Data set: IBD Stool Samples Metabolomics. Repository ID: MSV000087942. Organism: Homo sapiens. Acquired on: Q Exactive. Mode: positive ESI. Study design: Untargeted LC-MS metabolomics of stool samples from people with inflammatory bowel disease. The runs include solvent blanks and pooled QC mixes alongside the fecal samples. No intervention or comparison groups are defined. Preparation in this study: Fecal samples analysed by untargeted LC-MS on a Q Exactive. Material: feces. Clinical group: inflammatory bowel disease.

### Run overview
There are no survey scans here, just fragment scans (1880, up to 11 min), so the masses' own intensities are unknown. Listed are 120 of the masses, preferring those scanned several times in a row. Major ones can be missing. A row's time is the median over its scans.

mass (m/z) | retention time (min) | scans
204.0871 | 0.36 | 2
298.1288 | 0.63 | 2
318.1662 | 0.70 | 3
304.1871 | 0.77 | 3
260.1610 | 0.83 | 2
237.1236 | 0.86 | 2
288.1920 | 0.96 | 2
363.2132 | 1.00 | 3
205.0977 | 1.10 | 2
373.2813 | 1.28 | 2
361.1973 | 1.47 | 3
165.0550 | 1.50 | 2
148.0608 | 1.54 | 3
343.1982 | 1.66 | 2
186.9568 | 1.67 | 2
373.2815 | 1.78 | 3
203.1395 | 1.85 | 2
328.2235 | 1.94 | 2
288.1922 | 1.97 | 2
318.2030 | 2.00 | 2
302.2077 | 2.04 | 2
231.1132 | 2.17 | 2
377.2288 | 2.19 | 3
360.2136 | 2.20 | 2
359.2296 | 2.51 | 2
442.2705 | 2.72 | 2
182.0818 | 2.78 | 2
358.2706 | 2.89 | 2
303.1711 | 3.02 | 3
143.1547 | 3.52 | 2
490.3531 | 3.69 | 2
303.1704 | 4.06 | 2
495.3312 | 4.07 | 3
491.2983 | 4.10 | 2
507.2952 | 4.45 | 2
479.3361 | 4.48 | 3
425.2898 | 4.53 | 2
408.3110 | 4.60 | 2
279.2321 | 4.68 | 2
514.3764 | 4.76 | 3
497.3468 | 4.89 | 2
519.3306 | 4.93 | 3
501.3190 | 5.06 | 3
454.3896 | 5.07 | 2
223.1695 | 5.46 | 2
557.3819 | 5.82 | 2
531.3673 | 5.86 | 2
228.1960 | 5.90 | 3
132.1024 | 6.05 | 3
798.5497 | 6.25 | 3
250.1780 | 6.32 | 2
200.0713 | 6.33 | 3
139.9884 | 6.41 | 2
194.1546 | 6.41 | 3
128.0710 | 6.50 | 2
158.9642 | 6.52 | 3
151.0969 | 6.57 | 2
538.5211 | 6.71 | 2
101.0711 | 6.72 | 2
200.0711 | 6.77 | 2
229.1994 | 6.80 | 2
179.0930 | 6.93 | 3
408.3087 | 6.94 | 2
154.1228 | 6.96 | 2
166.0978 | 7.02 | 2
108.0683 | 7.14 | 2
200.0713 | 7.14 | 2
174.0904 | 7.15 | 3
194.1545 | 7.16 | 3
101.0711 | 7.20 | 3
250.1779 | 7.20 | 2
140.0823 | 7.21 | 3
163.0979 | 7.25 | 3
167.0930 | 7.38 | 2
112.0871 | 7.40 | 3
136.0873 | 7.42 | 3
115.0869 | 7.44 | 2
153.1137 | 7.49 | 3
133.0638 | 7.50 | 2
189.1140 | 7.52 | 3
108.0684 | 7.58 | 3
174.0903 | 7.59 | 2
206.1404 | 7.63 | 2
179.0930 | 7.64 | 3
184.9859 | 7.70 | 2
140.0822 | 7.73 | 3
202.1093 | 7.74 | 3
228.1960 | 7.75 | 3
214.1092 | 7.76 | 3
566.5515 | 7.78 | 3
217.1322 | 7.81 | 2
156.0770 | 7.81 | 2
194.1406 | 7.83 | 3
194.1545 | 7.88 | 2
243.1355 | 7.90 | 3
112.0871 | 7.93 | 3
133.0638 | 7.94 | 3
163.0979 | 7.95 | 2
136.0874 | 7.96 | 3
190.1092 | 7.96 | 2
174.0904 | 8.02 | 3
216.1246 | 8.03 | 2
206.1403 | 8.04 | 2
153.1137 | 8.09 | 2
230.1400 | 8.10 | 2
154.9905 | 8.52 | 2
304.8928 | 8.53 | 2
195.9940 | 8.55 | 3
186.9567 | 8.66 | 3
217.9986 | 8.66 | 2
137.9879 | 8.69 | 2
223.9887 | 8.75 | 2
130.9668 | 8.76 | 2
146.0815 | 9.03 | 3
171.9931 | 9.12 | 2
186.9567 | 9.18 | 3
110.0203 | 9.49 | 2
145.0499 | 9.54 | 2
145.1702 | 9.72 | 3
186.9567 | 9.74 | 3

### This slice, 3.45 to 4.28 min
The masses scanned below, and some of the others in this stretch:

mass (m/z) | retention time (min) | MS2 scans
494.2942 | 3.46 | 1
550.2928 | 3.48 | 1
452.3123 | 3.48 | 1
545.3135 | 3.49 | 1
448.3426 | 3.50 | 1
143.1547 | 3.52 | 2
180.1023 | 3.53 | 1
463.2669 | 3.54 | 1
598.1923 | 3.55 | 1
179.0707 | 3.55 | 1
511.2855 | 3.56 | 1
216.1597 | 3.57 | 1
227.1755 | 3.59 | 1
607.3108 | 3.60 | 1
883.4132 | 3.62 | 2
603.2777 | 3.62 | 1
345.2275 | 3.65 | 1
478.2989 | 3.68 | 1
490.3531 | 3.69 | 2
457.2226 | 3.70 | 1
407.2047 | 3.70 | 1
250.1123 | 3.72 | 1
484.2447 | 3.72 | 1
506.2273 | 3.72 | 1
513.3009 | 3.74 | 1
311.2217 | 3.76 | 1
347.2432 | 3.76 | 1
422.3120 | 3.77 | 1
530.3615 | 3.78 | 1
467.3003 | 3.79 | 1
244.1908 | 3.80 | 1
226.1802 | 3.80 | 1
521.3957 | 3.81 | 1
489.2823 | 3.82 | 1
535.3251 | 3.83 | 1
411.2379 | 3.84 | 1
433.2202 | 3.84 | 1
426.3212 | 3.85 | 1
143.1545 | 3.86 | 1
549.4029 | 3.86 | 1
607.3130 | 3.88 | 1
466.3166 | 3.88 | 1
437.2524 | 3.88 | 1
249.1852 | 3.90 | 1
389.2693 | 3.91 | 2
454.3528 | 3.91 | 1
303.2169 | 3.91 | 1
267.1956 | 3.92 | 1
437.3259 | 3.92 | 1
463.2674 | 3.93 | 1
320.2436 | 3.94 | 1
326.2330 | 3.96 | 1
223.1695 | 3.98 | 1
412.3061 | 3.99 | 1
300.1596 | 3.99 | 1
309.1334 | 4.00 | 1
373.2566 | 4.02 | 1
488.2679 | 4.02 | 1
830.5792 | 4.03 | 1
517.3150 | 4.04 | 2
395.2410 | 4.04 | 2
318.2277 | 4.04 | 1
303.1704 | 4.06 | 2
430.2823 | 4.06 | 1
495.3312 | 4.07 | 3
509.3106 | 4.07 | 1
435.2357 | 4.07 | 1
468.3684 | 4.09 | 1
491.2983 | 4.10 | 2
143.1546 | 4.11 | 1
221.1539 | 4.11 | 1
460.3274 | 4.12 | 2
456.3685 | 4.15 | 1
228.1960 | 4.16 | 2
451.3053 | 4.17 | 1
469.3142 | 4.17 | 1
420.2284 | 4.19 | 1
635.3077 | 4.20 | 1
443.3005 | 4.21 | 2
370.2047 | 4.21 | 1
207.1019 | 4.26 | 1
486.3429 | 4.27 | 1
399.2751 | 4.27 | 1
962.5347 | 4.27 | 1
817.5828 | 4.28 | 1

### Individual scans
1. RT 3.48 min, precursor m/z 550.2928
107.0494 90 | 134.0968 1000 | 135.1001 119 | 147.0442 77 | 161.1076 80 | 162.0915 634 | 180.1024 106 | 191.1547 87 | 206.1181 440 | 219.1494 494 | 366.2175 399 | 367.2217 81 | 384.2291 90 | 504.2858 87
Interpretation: Fragments with one fitting formula: 161.1076 C10H13N2+, 134.0968 C9H12N+, 107.0494 C7H7O+. Tentative formulas, best first: C31H40N3O6+, score 0.22. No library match.

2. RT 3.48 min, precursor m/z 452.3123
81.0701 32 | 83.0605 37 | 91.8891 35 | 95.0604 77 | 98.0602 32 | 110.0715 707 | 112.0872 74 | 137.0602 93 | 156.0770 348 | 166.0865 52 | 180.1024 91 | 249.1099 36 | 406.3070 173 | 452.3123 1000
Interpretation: Likely formula C24H41N3O5 ([M+H]+, ion C24H42N3O5+). (p = 0.82).
Assigned peaks: m/z 452.3123 precursor; m/z 406.3070 C23H40N3O3+; m/z 180.1024 C10H14NO2+; m/z 166.0865 C9H12NO2+; m/z 156.0770 C6H10N3O2+; m/z 137.0602 C8H9O2+; m/z 112.0872 C5H10N3+; m/z 110.0715 C5H8N3+; m/z 98.0602 C5H8NO+; m/z 95.0604 C5H7N2+; m/z 83.0605 C4H7N2+; m/z 81.0701 C6H9+
Candidates for C24H41N3O5 [M+H]+, with the chance of each: O=C(CCCCCCCC1OC1CCCCCCCCO)NC(Cc1cnc[nH]1)C(=O)O (in silico): 0.08; O=C(O)CCCCCCCCCCCCCCCCC(=O)NC(Cc1cnc[nH]1)C(=O)O (in silico): 0.08; not listed: 0.84

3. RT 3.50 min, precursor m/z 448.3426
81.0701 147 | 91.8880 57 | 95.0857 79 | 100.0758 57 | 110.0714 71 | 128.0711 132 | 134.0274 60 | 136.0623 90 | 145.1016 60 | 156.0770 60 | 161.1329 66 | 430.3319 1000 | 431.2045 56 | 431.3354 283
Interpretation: Composition C27H46NO4+; not identified further. (p = 0.98). Likely class: Steroids and steroid derivatives.
Assigned peaks: m/z 430.3319 C27H44NO3+; m/z 161.1329 C12H17+; m/z 145.1016 C11H13+; m/z 128.0711 C6H10NO2+; m/z 100.0758 C5H10NO+; m/z 95.0857 C7H11+; m/z 81.0701 C6H9+

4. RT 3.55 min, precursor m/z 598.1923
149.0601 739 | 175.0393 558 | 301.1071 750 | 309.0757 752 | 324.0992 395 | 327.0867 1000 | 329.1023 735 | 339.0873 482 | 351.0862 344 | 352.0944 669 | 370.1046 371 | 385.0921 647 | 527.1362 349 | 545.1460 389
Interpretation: Tentative composition C30H32NO12+. (p = 0.52).
Assigned peaks: m/z 545.1460 C30H25O10+; m/z 527.1362 C30H23O9+; m/z 385.0921 C20H17O8+; m/z 370.1046 C20H18O7+•; m/z 352.0944 C20H16O6+•; m/z 351.0862 C20H15O6+; m/z 339.0873 C19H15O6+; m/z 329.1023 C18H17O6+; m/z 327.0867 C18H15O6+; m/z 324.0992 C19H16O5+•; m/z 309.0757 C18H13O5+; m/z 301.1071 C17H17O5+; m/z 175.0393 C10H7O3+; m/z 149.0601 C9H9O2+

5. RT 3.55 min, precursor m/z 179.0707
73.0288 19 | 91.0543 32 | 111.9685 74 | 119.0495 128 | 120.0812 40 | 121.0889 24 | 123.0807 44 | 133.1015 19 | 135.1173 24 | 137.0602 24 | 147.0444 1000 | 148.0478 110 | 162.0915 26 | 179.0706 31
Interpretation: Tentatively Methyl 4-hydroxycinnamate, COC(=O)C=Cc1ccc(O)cc1 (C10H10O3, [M+H]+). (p = 0.64). Likely class: Cinnamic acids and derivatives.
Assigned peaks: m/z 179.0706 precursor; m/z 147.0444 C9H7O2+; m/z 123.0807 C8H11O+; m/z 119.0495 C8H7O+
Candidates for C10H10O3 [M+H]+, with the chance of each: Methyl 4-hydroxycinnamate, COC(=O)C=Cc1ccc(O)cc1: 0.64; methyl (2E)-3-(3-hydroxyphenyl)acrylate, COC(=O)C=Cc1cccc(O)c1: 0.04; not listed: 0.32

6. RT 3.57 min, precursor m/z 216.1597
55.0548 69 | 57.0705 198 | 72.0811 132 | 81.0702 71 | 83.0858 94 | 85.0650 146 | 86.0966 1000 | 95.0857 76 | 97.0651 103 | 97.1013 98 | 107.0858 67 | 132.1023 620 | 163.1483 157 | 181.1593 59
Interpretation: Likely formula C11H21NO3 ([M+H]+, ion C11H22NO3+). (p = 0.99). Likely class: Carboxylic acids and derivatives.
Assigned peaks: m/z 132.1023 C6H14NO2+; m/z 107.0858 C8H11+; m/z 97.1013 C7H13+; m/z 97.0651 C6H9O+; m/z 95.0857 C7H11+; m/z 86.0966 C5H12N+; m/z 85.0650 C5H9O+; m/z 83.0858 C6H11+; m/z 81.0702 C6H9+; m/z 72.0811 C4H10N+; m/z 57.0705 C4H9+; m/z 55.0548 C4H7+

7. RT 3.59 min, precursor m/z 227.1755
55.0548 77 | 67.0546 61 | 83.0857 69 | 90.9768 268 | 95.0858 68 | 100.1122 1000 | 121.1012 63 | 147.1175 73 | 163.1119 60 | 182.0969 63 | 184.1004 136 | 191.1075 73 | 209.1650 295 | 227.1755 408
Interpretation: Composition C12H23N2O2+; not identified further. (p = 0.90).
Assigned peaks: m/z 227.1755 precursor; m/z 209.1650 C12H21N2O+; m/z 163.1119 C11H15O+; m/z 147.1175 C11H15+; m/z 121.1012 C9H13+; m/z 100.1122 C6H14N+; m/z 95.0858 C7H11+; m/z 83.0857 C6H11+; m/z 67.0546 C5H7+; m/z 55.0548 C4H7+

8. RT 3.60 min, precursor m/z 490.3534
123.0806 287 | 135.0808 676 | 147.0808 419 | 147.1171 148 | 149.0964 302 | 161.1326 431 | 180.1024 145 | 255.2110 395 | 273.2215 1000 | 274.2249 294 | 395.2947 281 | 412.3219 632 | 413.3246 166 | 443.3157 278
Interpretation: Composition C29H48NO5+; not identified further. (p = 0.97).
Assigned peaks: m/z 443.3157 C28H43O4+; m/z 412.3219 C27H42NO2+; m/z 395.2947 C27H39O2+; m/z 273.2215 C19H29O+; m/z 255.2110 C19H27+; m/z 180.1024 C10H14NO2+; m/z 161.1326 C12H17+; m/z 149.0964 C10H13O+; m/z 147.1171 C11H15+; m/z 147.0808 C10H11O+; m/z 135.0808 C9H11O+; m/z 123.0806 C8H11O+

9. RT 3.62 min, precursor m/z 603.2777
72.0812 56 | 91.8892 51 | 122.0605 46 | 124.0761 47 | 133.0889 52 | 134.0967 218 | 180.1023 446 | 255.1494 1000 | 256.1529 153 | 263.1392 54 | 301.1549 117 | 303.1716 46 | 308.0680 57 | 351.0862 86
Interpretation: Fragments with one fitting formula: 134.0967 C9H12N+, 72.0812 C4H10N+. No confident formula. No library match.

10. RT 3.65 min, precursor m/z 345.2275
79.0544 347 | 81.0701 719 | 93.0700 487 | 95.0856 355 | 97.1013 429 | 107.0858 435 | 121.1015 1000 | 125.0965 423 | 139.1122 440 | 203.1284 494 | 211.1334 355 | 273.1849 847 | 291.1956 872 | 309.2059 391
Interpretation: Likely formula C18H32O6 ([M+H]+, ion C18H33O6+). (p = 0.97).
Assigned peaks: m/z 309.2059 C18H29O4+; m/z 291.1956 C18H27O3+; m/z 273.1849 C18H25O2+; m/z 211.1334 C12H19O3+; m/z 203.1284 C10H19O4+; m/z 139.1122 C9H15O+; m/z 125.0965 C8H13O+; m/z 121.1015 C9H13+; m/z 107.0858 C8H11+; m/z 97.1013 C7H13+; m/z 95.0856 C7H11+; m/z 93.0700 C7H9+; m/z 81.0701 C6H9+; m/z 79.0544 C6H7+
Candidates for C18H32O6 [M+H]+, with the chance of each: delta14-9-PhytoF, CCC(O)C=CC(O)C1CC(O)C(CCCCCCCC(=O)O)O1: 0.13; FA 18:2+4O, CCC(O)C1CC(O)C(C=CC(O)CCCCCCCC(=O)O)O1: 0.08; delta10-13-PhytoF, CCC1OC(C(O)C=CC(O)CCCCCCCC(=O)O)CC1O: 0.06; delta14-10-PhytoF, CCC(O)C=CC1OC(C(O)CCCCCCCC(=O)O)CC1O: 0.04; not listed: 0.69

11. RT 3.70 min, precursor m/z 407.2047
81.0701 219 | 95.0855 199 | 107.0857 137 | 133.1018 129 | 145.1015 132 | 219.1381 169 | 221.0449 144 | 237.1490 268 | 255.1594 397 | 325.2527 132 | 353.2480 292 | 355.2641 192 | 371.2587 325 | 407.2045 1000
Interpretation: Tentative composition C20H32NaO7+. (p = 0.57).
Assigned peaks: m/z 407.2045 precursor; m/z 255.1594 C14H23O4+; m/z 237.1490 C14H21O3+; m/z 221.0449 C11H9O5+; m/z 219.1381 C14H19O2+; m/z 145.1015 C11H13+; m/z 133.1018 C10H13+; m/z 107.0857 C8H11+; m/z 95.0855 C7H11+; m/z 81.0701 C6H9+

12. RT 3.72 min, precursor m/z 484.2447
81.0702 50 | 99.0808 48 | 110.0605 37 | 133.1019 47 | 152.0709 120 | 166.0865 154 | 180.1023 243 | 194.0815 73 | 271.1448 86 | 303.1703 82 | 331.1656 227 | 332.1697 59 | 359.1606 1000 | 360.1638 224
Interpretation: Likely formula C26H33N3O6 ([M+H]+, ion C26H34N3O6+). (p = 0.92).
Assigned peaks: m/z 359.1606 C19H23N2O5+; m/z 331.1656 C18H23N2O4+; m/z 303.1703 C17H23N2O3+; m/z 271.1448 C16H19N2O2+; m/z 194.0815 C10H12NO3+; m/z 180.1023 C10H14NO2+; m/z 166.0865 C9H12NO2+; m/z 152.0709 C8H10NO2+; m/z 133.1019 C10H13+; m/z 99.0808 C6H11O+; m/z 81.0702 C6H9+

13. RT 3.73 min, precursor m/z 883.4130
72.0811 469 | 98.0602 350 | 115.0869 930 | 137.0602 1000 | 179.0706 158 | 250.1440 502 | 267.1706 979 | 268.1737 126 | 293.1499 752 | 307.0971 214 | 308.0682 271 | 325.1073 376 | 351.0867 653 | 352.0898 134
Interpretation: Tentative composition C48H59N4O12+. (p = 0.63).
Assigned peaks: m/z 351.0867 C20H15O6+; m/z 325.1073 C19H17O5+; m/z 308.0682 C16H10N3O4+; m/z 307.0971 C19H15O4+; m/z 293.1499 C15H21N2O4+; m/z 267.1706 C14H23N2O3+; m/z 250.1440 C14H20NO3+; m/z 179.0706 C10H11O3+; m/z 137.0602 C8H9O2+; m/z 115.0869 C5H11N2O+; m/z 98.0602 C5H8NO+; m/z 72.0811 C4H10N+

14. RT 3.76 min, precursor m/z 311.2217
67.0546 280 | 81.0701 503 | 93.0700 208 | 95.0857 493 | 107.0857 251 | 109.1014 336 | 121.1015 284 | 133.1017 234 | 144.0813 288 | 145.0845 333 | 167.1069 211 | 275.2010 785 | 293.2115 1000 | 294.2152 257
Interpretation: Composition C18H31O4+; not identified further. (p = 1.00). Likely class: Fatty Acyls.
Assigned peaks: m/z 293.2115 C18H29O3+; m/z 275.2010 C18H27O2+; m/z 167.1069 C10H15O2+; m/z 133.1017 C10H13+; m/z 121.1015 C9H13+; m/z 109.1014 C8H13+; m/z 107.0857 C8H11+; m/z 95.0857 C7H11+; m/z 93.0700 C7H9+; m/z 81.0701 C6H9+; m/z 67.0546 C5H7+

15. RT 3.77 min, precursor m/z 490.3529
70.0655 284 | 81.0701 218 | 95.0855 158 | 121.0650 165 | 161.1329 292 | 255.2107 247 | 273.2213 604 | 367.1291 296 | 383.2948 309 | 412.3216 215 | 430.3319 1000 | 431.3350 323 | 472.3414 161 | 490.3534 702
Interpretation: Likely formula C29H47NO5 ([M+H]+, ion C29H48NO5+). (p = 0.94).
Assigned peaks: m/z 490.3534 precursor; m/z 472.3414 C29H46NO4+; m/z 430.3319 C27H44NO3+; m/z 412.3216 C27H42NO2+; m/z 383.2948 C26H39O2+; m/z 273.2213 C19H29O+; m/z 255.2107 C19H27+; m/z 161.1329 C12H17+; m/z 121.0650 C8H9O+; m/z 95.0855 C7H11+; m/z 81.0701 C6H9+; m/z 70.0655 C4H8N+
Candidates for C29H47NO5 [M+H]+, with the chance of each: CC(=O)OC1CC(CO)CNC12OC1CC3C4CCC5CC(O)CCC5(C)C4CCC3(C)C1C2C (in silico): 0.10; not listed: 0.90

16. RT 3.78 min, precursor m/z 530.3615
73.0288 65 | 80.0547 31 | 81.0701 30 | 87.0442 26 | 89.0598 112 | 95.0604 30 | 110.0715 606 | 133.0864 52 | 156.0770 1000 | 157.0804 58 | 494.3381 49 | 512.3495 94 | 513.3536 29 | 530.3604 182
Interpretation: Composition C30H48N3O5+; not identified further. (p = 1.00). Likely class: Steroids and steroid derivatives.
Assigned peaks: m/z 530.3604 precursor; m/z 512.3495 C30H46N3O4+; m/z 494.3381 C30H44N3O3+; m/z 156.0770 C6H10N3O2+; m/z 110.0715 C5H8N3+; m/z 73.0288 C3H5O2+

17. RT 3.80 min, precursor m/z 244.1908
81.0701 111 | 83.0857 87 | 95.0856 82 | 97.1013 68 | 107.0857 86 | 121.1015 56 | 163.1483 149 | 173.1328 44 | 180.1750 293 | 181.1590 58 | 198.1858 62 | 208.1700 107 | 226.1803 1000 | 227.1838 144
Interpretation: Likely formula C13H25NO3 ([M+H]+, ion C13H26NO3+). (p = 0.98).
Assigned peaks: m/z 226.1803 C13H24NO2+; m/z 208.1700 C13H22NO+; m/z 198.1858 C12H24NO+; m/z 181.1590 C12H21O+; m/z 180.1750 C12H22N+; m/z 173.1328 C13H17+; m/z 163.1483 C12H19+; m/z 121.1015 C9H13+; m/z 107.0857 C8H11+; m/z 97.1013 C7H13+; m/z 95.0856 C7H11+; m/z 83.0857 C6H11+; m/z 81.0701 C6H9+
Candidates for C13H25NO3 [M+H]+, with the chance of each: 13-amino-13-oxotridecanoic acid, NC(=O)CCCCCCCCCCCC(=O)O (in silico): 0.21; not listed: 0.79

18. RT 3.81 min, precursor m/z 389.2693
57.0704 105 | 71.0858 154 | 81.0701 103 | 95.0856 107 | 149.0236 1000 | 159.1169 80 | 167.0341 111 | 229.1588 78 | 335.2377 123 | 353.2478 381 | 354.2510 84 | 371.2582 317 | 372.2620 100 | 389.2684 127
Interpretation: Composition C24H37O4+; not identified further. (p = 1.00). Likely class: Steroids and steroid derivatives.
Assigned peaks: m/z 389.2684 precursor; m/z 371.2582 C24H35O3+; m/z 353.2478 C24H33O2+; m/z 335.2377 C24H31O+; m/z 229.1588 C16H21O+; m/z 167.0341 C8H7O4+; m/z 159.1169 C12H15+; m/z 149.0236 C8H5O3+; m/z 95.0856 C7H11+; m/z 81.0701 C6H9+; m/z 71.0858 C5H11+; m/z 57.0704 C4H9+

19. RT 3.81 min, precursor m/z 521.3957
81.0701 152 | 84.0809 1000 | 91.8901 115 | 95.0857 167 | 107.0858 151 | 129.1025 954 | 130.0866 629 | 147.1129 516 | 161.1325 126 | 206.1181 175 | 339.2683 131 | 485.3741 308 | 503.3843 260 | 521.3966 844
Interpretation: Likely formula C30H52N2O5 ([M+H]+, ion C30H53N2O5+). (p = 0.96).
Assigned peaks: m/z 521.3966 precursor; m/z 503.3843 C30H51N2O4+; m/z 485.3741 C30H49N2O3+; m/z 206.1181 C12H16NO2+; m/z 161.1325 C12H17+; m/z 147.1129 C6H15N2O2+; m/z 130.0866 C6H12NO2+; m/z 129.1025 C6H13N2O+; m/z 107.0858 C8H11+; m/z 95.0857 C7H11+; m/z 84.0809 C5H10N+; m/z 81.0701 C6H9+

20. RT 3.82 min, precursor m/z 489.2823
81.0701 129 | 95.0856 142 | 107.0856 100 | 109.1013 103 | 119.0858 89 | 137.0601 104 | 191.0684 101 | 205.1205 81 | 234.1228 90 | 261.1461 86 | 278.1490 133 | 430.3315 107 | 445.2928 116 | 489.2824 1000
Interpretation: Tentative composition C26H42NaO7+. (p = 0.57).
Assigned peaks: m/z 489.2824 precursor; m/z 445.2928 C25H42NaO5+; m/z 261.1461 C14H22NaO3+; m/z 205.1205 C11H18NaO2+; m/z 191.0684 C9H12NaO3+; m/z 137.0601 C8H9O2+; m/z 119.0858 C9H11+; m/z 109.1013 C8H13+; m/z 107.0856 C8H11+; m/z 95.0856 C7H11+; m/z 81.0701 C6H9+
Candidates for C26H42O7 [M+Na]+, with the chance of each: Virescenoside Q, C=CC1(C)CCC2C(=CCC3C(C)(COC4OC(CO)C(O)C(O)C4O)C(O)CCC23C)C1: 0.22; not listed: 0.78

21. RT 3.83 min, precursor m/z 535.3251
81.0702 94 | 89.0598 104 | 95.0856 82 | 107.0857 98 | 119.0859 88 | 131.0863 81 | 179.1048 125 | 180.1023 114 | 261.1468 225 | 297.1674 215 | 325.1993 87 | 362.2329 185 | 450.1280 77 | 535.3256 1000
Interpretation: Tentative composition C28H48NaO8+. (p = 0.55).
Assigned peaks: m/z 535.3256 precursor; m/z 325.1993 C16H30NaO5+; m/z 297.1674 C14H26NaO5+; m/z 261.1468 C14H22NaO3+; m/z 179.1048 C9H16NaO2+; m/z 131.0863 C10H11+; m/z 119.0859 C9H11+; m/z 107.0857 C8H11+; m/z 95.0856 C7H11+; m/z 81.0702 C6H9+

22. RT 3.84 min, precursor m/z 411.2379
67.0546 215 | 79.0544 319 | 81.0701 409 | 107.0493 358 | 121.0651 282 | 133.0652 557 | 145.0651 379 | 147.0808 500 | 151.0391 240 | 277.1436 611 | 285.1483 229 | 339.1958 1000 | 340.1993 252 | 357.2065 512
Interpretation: Likely formula C22H34O7 ([M+H]+, ion C22H35O7+). (p = 0.99).
Assigned peaks: m/z 357.2065 C22H29O4+; m/z 339.1958 C22H27O3+; m/z 277.1436 C16H21O4+; m/z 151.0391 C8H7O3+; m/z 147.0808 C10H11O+; m/z 145.0651 C10H9O+; m/z 133.0652 C9H9O+; m/z 121.0651 C8H9O+; m/z 107.0493 C7H7O+; m/z 81.0701 C6H9+; m/z 79.0544 C6H7+; m/z 67.0546 C5H7+

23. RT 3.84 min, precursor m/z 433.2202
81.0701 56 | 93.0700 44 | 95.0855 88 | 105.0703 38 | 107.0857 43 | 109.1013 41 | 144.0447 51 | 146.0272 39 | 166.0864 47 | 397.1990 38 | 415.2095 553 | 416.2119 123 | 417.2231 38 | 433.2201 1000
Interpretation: Elutes with scan 22, and together they fit one molecule, C22H34O7, as [M+H]+ there and [M+Na]+ here. The ion is then C22H34NaO7+.
Assigned peaks: m/z 433.2201 precursor; m/z 415.2095 C22H32NaO6+; m/z 109.1013 C8H13+; m/z 107.0857 C8H11+; m/z 105.0703 C8H9+; m/z 95.0855 C7H11+; m/z 93.0700 C7H9+; m/z 81.0701 C6H9+

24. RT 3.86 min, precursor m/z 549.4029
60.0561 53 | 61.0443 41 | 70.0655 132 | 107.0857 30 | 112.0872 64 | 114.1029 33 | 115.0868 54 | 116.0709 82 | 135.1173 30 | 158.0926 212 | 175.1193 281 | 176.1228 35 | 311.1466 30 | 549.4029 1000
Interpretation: Level 3: C30H52N4O5 | [M+H]+ | Arg-DCA or isomer | CC(CCC(=O)NC(CCCN=C(N)N)C(=O)O)C1CCC2C3CCC4CC(O)CCC4(C)C3CC(O)C12C.
Assigned peaks: m/z 549.4029 precursor; m/z 175.1193 C6H15N4O2+; m/z 158.0926 C6H12N3O2+; m/z 135.1173 C10H15+; m/z 116.0709 C5H10NO2+; m/z 115.0868 C5H11N2O+; m/z 114.1029 C5H12N3+; m/z 112.0872 C5H10N3+; m/z 107.0857 C8H11+; m/z 70.0655 C4H8N+

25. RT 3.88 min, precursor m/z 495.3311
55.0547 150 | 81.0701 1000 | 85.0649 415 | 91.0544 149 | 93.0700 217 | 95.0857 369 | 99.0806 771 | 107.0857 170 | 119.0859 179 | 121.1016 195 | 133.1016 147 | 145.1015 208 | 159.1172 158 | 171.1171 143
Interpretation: Composition C28H47O7+; not identified further. (p = 0.99).
Assigned peaks: m/z 171.1171 C13H15+; m/z 159.1172 C12H15+; m/z 145.1015 C11H13+; m/z 133.1016 C10H13+; m/z 121.1016 C9H13+; m/z 119.0859 C9H11+; m/z 107.0857 C8H11+; m/z 99.0806 C6H11O+; m/z 95.0857 C7H11+; m/z 93.0700 C7H9+; m/z 91.0544 C7H7+; m/z 85.0649 C5H9O+; m/z 81.0701 C6H9+; m/z 55.0547 C4H7+
Candidates for C28H46O7 [M+H]+, with the chance of each: Pladienolide A, CCC(O)C(C)C1OC1CC(C)C=CC=C(C)C1OC(=O)CC(O)CCC(C)(O)C(O)C=CC1C: 0.10; CCC(O)C(C)C1OC1CC(C)C=CC=CC1OC(=O)C(C)C(O)CCC(C)(O)C(O)C=CC1C: 0.07; CCC(O)C(C)C1OC1CC(C)(O)C=CC=C(C)C1OC(=O)CC(O)CCC(C)(O)CC=CC1C: 0.04; CCC(O)C(C)C1OC1CC(C)C=CC=C(C)C1OC(=O)CC(O)CCC(C)(O)CCC(=O)C1C: 0.03; not listed: 0.76

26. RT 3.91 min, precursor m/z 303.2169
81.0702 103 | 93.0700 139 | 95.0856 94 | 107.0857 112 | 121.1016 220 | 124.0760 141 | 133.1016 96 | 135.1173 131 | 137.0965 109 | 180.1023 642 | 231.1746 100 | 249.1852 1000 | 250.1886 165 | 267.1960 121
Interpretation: Likely formula C16H30O5 ([M+H]+, ion C16H31O5+). (p = 0.97). Likely class: Fatty Acyls.
Assigned peaks: m/z 267.1960 C16H27O3+; m/z 249.1852 C16H25O2+; m/z 231.1746 C16H23O+; m/z 137.0965 C9H13O+; m/z 135.1173 C10H15+; m/z 133.1016 C10H13+; m/z 121.1016 C9H13+; m/z 107.0857 C8H11+; m/z 95.0856 C7H11+; m/z 93.0700 C7H9+; m/z 81.0702 C6H9+

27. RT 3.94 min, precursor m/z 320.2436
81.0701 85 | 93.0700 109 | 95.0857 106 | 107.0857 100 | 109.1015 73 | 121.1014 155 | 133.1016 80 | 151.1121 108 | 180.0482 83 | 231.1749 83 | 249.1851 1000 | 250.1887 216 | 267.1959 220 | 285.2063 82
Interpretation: Elutes with scan 26, and the two masses fit one molecule, C16H30O5, as [M+H]+ there and [M+NH4]+ here. So this ion is probably C16H34NO5+.
Assigned peaks: m/z 285.2063 C16H29O4+; m/z 267.1959 C16H27O3+; m/z 249.1851 C16H25O2+; m/z 231.1749 C16H23O+; m/z 151.1121 C10H15O+; m/z 133.1016 C10H13+; m/z 121.1014 C9H13+; m/z 109.1015 C8H13+; m/z 107.0857 C8H11+; m/z 95.0857 C7H11+; m/z 93.0700 C7H9+; m/z 81.0701 C6H9+

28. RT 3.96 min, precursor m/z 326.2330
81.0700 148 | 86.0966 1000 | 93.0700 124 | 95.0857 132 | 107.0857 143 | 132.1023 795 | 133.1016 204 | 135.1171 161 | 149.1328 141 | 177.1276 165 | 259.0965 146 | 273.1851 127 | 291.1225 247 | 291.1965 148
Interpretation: Composition C18H32NO4+; not identified further. (p = 1.00).
Assigned peaks: m/z 291.1965 C18H27O3+; m/z 273.1851 C18H25O2+; m/z 177.1276 C12H17O+; m/z 149.1328 C11H17+; m/z 135.1171 C10H15+; m/z 133.1016 C10H13+; m/z 132.1023 C6H14NO2+; m/z 107.0857 C8H11+; m/z 95.0857 C7H11+; m/z 93.0700 C7H9+; m/z 86.0966 C5H12N+; m/z 81.0700 C6H9+
Candidates for C18H31NO4 [M+H]+, with the chance of each: N-<9,10-dihydrojasmonoyl>-(S)-isoleucine, CCCCCC1C(=O)CCC1CC(=O)NC(C(=O)O)C(C)CC: 0.21; not listed: 0.79

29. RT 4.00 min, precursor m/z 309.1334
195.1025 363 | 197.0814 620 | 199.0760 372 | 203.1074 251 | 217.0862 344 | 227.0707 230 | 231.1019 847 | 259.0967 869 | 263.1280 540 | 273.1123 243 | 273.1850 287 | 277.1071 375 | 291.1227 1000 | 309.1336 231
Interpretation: Likely formula C16H20O6 ([M+H]+, ion C16H21O6+). (p = 0.94).
Assigned peaks: m/z 309.1336 precursor; m/z 291.1227 C16H19O5+; m/z 277.1071 C15H17O5+; m/z 273.1123 C16H17O4+; m/z 263.1280 C15H19O4+; m/z 259.0967 C15H15O4+; m/z 231.1019 C14H15O3+; m/z 227.0707 C14H11O3+; m/z 217.0862 C13H13O3+; m/z 203.1074 C13H15O2+; m/z 199.0760 C13H11O2+; m/z 197.0814 C10H13O4+; m/z 195.1025 C11H15O3+

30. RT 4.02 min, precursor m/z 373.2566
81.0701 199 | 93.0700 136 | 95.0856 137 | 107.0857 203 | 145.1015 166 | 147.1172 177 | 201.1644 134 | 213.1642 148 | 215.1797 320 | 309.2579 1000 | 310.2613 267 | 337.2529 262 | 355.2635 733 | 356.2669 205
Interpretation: Fragments with one fitting formula: 147.1172 C11H15+, 145.1015 C11H13+, 107.0857 C8H11+, 95.0856 C7H11+, 93.0700 C7H9+, 81.0701 C6H9+. No confident formula. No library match.

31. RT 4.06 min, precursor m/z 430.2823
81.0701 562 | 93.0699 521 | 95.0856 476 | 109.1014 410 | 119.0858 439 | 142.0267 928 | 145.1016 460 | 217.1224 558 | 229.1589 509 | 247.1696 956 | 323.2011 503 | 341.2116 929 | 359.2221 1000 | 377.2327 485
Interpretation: Likely formula C22H36O7 ([M+NH4]+, ion C22H40NO7+). (p = 0.91).
Assigned peaks: m/z 377.2327 C22H33O5+; m/z 359.2221 C22H31O4+; m/z 341.2116 C22H29O3+; m/z 229.1589 C16H21O+; m/z 217.1224 C14H17O2+; m/z 145.1016 C11H13+; m/z 142.0267 C6H6O4+•; m/z 119.0858 C9H11+; m/z 109.1014 C8H13+; m/z 95.0856 C7H11+; m/z 93.0699 C7H9+; m/z 81.0701 C6H9+

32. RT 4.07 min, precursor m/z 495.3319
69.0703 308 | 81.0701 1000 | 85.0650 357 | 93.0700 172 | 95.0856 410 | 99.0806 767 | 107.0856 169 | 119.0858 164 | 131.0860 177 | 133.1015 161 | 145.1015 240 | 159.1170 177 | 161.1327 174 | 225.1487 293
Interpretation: Composition C28H47O7+; not identified further. (p = 0.99).
Assigned peaks: m/z 225.1487 C13H21O3+; m/z 161.1327 C12H17+; m/z 159.1170 C12H15+; m/z 145.1015 C11H13+; m/z 133.1015 C10H13+; m/z 131.0860 C10H11+; m/z 119.0858 C9H11+; m/z 107.0856 C8H11+; m/z 99.0806 C6H11O+; m/z 95.0856 C7H11+; m/z 93.0700 C7H9+; m/z 85.0650 C5H9O+; m/z 81.0701 C6H9+; m/z 69.0703 C5H9+
Candidates for C28H46O7 [M+H]+, with the chance of each: Pladienolide A, CCC(O)C(C)C1OC1CC(C)C=CC=C(C)C1OC(=O)CC(O)CCC(C)(O)C(O)C=CC1C: 0.10; CCC(O)C(C)C1OC1CC(C)C=CC=CC1OC(=O)C(C)C(O)CCC(C)(O)C(O)C=CC1C: 0.07; CCC(O)C(C)C1OC1CC(C)(O)C=CC=C(C)C1OC(=O)CC(O)CCC(C)(O)CC=CC1C: 0.04; CCC(O)C(C)C1OC1CC(C)C=CC=C(C)C1OC(=O)CC(O)CCC(C)(O)CCC(=O)C1C: 0.03; not listed: 0.76

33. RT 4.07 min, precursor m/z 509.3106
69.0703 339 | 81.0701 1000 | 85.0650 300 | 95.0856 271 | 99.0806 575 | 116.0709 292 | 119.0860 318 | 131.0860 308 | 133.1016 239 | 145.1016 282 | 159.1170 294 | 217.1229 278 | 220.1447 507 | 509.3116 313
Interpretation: Fragments with one fitting formula: 159.1170 C12H15+, 145.1016 C11H13+, 133.1016 C10H13+, 131.0860 C10H11+, 119.0860 C9H11+, 116.0709 C5H10NO2+, 99.0806 C6H11O+, 95.0856 C7H11+, 85.0650 C5H9O+, 81.0701 C6H9+, 69.0703 C5H9+. No confident formula. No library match.

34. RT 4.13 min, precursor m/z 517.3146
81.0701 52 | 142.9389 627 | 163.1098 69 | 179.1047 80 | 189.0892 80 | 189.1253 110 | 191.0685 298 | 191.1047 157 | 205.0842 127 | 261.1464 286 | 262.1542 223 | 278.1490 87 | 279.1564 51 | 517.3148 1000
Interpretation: Tentative composition C28H46NaO7+. (p = 0.55).
Assigned peaks: m/z 517.3148 precursor; m/z 279.1564 C14H24NaO4+; m/z 261.1464 C14H22NaO3+; m/z 205.0842 C10H14NaO3+; m/z 191.1047 C10H16NaO2+; m/z 191.0685 C9H12NaO3+; m/z 189.1253 C11H18NaO+; m/z 189.0892 C10H14NaO2+; m/z 179.1047 C9H16NaO2+; m/z 163.1098 C9H16NaO+; m/z 81.0701 C6H9+

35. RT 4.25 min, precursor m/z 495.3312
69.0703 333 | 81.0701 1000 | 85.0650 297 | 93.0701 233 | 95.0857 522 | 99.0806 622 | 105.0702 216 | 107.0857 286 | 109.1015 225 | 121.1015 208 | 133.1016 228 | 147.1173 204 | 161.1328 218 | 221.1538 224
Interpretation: Level 3: related to the [M+H]+ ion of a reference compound, CC(CC(O)C(C)(O)C1CCC2(O)C3=CC(=O)C4CC(O)C(O)CC4(C)C3CCC12C)C(C)(O)CO, with -O (-15.9949 Da). (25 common, 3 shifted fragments) Formula C28H46O7, [M+H]+. The link is tentative.
Assigned peaks: m/z 133.1016 C10H13+; m/z 121.1015 C9H13+; m/z 109.1015 C8H13+; m/z 107.0857 C8H11+; m/z 105.0702 C8H9+; m/z 99.0806 C6H11O+; m/z 95.0857 C7H11+; m/z 93.0701 C7H9+; m/z 85.0650 C5H9O+; m/z 81.0701 C6H9+; m/z 69.0703 C5H9+

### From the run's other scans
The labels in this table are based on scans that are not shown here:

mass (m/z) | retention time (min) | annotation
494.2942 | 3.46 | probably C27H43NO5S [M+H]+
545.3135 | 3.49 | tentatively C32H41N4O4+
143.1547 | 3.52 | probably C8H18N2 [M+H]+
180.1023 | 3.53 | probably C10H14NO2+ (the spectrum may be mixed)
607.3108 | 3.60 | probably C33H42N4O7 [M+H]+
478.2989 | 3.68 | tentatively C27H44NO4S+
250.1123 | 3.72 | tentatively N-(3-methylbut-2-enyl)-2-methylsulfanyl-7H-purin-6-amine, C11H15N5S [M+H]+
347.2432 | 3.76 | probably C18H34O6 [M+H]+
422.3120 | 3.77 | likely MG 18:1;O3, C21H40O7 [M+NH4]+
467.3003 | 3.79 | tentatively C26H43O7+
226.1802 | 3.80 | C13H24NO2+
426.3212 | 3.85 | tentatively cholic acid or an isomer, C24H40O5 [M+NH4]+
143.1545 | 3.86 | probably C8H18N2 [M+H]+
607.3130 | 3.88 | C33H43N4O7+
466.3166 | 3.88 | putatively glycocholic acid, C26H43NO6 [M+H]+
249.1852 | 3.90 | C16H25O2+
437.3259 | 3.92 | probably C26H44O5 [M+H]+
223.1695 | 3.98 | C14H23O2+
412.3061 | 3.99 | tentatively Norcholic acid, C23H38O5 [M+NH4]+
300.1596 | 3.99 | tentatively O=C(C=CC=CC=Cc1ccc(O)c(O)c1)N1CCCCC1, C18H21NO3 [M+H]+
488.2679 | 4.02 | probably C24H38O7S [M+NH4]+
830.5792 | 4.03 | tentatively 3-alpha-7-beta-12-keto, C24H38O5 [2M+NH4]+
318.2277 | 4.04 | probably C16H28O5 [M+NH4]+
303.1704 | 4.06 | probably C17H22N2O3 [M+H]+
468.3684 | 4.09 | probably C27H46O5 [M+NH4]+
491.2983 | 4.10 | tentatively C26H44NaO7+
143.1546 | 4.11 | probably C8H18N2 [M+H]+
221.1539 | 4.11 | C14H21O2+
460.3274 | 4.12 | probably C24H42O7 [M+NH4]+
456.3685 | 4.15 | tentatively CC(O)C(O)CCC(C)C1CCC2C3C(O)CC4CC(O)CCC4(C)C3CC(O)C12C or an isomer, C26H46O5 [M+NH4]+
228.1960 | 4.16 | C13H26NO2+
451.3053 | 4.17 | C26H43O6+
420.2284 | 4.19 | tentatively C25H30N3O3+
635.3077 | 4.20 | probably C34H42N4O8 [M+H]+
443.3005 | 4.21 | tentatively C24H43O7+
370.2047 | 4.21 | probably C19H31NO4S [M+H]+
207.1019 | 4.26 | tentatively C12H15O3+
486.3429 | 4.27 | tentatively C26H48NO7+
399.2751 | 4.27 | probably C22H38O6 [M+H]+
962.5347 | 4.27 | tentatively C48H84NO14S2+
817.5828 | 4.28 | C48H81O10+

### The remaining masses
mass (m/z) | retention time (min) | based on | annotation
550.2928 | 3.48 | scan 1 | no label
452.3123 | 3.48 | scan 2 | probably C24H41N3O5 [M+H]+
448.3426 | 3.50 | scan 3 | C27H46NO4+
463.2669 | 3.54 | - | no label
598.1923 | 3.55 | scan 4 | tentatively C30H32NO12+
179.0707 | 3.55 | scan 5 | tentatively Methyl 4-hydroxycinnamate, C10H10O3 [M+H]+
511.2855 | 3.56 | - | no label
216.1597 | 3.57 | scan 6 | probably C11H21NO3 [M+H]+
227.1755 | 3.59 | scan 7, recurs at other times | C12H23N2O2+ (perhaps background, or a peak's tail)
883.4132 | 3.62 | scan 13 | tentatively C48H59N4O12+
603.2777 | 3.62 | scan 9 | no label
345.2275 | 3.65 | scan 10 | probably C18H32O6 [M+H]+
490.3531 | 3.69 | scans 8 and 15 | probably C29H47NO5 [M+H]+
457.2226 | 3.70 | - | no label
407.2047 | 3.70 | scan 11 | tentatively C20H32NaO7+
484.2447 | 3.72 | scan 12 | probably C26H33N3O6 [M+H]+
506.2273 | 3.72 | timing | probably [M+Na]+ of the molecule that gives 484.2447 (C26H33N3O6)
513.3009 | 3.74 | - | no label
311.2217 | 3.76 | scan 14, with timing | probably [M+H-2H2O]+ of the molecule that gives 347.2432 (C18H34O6)
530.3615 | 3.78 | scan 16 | C30H48N3O5+
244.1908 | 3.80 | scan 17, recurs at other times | probably C13H25NO3 [M+H]+ (perhaps background, or a peak's tail)
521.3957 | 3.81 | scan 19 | probably C30H52N2O5 [M+H]+
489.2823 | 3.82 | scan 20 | tentatively C26H42NaO7+
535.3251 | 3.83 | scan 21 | tentatively C28H48NaO8+
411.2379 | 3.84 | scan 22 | probably C22H34O7 [M+H]+
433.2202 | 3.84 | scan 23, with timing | probably [M+Na]+ of the molecule that gives 411.2379 (C22H34O7)
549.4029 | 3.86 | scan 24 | tentatively Arg-DCA or an isomer, C30H52N4O5 [M+H]+
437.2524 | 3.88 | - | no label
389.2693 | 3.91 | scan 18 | C24H37O4+
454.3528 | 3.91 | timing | probably [M+NH4]+ of the molecule that gives 437.3259 (C26H44O5)
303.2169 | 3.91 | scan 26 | probably C16H30O5 [M+H]+
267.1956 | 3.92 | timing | probably [M+H-2H2O]+ of the molecule that gives 303.2169 (C16H30O5)
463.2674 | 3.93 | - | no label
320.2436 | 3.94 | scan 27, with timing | probably [M+NH4]+ of the molecule that gives 303.2169 (C16H30O5)
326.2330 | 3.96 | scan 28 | C18H32NO4+
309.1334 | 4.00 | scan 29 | probably C16H20O6 [M+H]+
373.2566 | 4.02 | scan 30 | no label
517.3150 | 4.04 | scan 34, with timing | probably [M+Na]+ of the molecule that gives 495.3312 (C28H46O7)
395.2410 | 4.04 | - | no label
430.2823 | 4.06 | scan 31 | probably C22H36O7 [M+NH4]+
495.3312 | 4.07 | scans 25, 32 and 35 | probably C28H46O7 [M+H]+
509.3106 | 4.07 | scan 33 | no label
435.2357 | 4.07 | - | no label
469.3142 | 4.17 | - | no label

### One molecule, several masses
- At 3.72 min, 2 masses probably come from one molecule, C26H33N3O6: 484.2447 [M+H]+ and 506.2273 [M+Na]+.
- At 3.76 min, 2 masses probably come from one molecule, C18H34O6: 347.2432 [M+H]+ and 311.2217 [M+H-2H2O]+.
- At 3.84 min, 2 masses probably come from one molecule, C22H34O7: 411.2379 [M+H]+ and 433.2202 [M+Na]+.
- At 3.91 min, 3 masses probably come from one molecule, C16H30O5: 303.2169 [M+H]+, 320.2436 [M+NH4]+ and 267.1956 [M+H-2H2O]+.
- At 3.92 min, 2 masses probably come from one molecule, C26H44O5: 437.3259 [M+H]+ and 454.3528 [M+NH4]+.
- At 4.07 min, 2 masses probably come from one molecule, C28H46O7: 495.3312 [M+H]+ and 517.3150 [M+Na]+.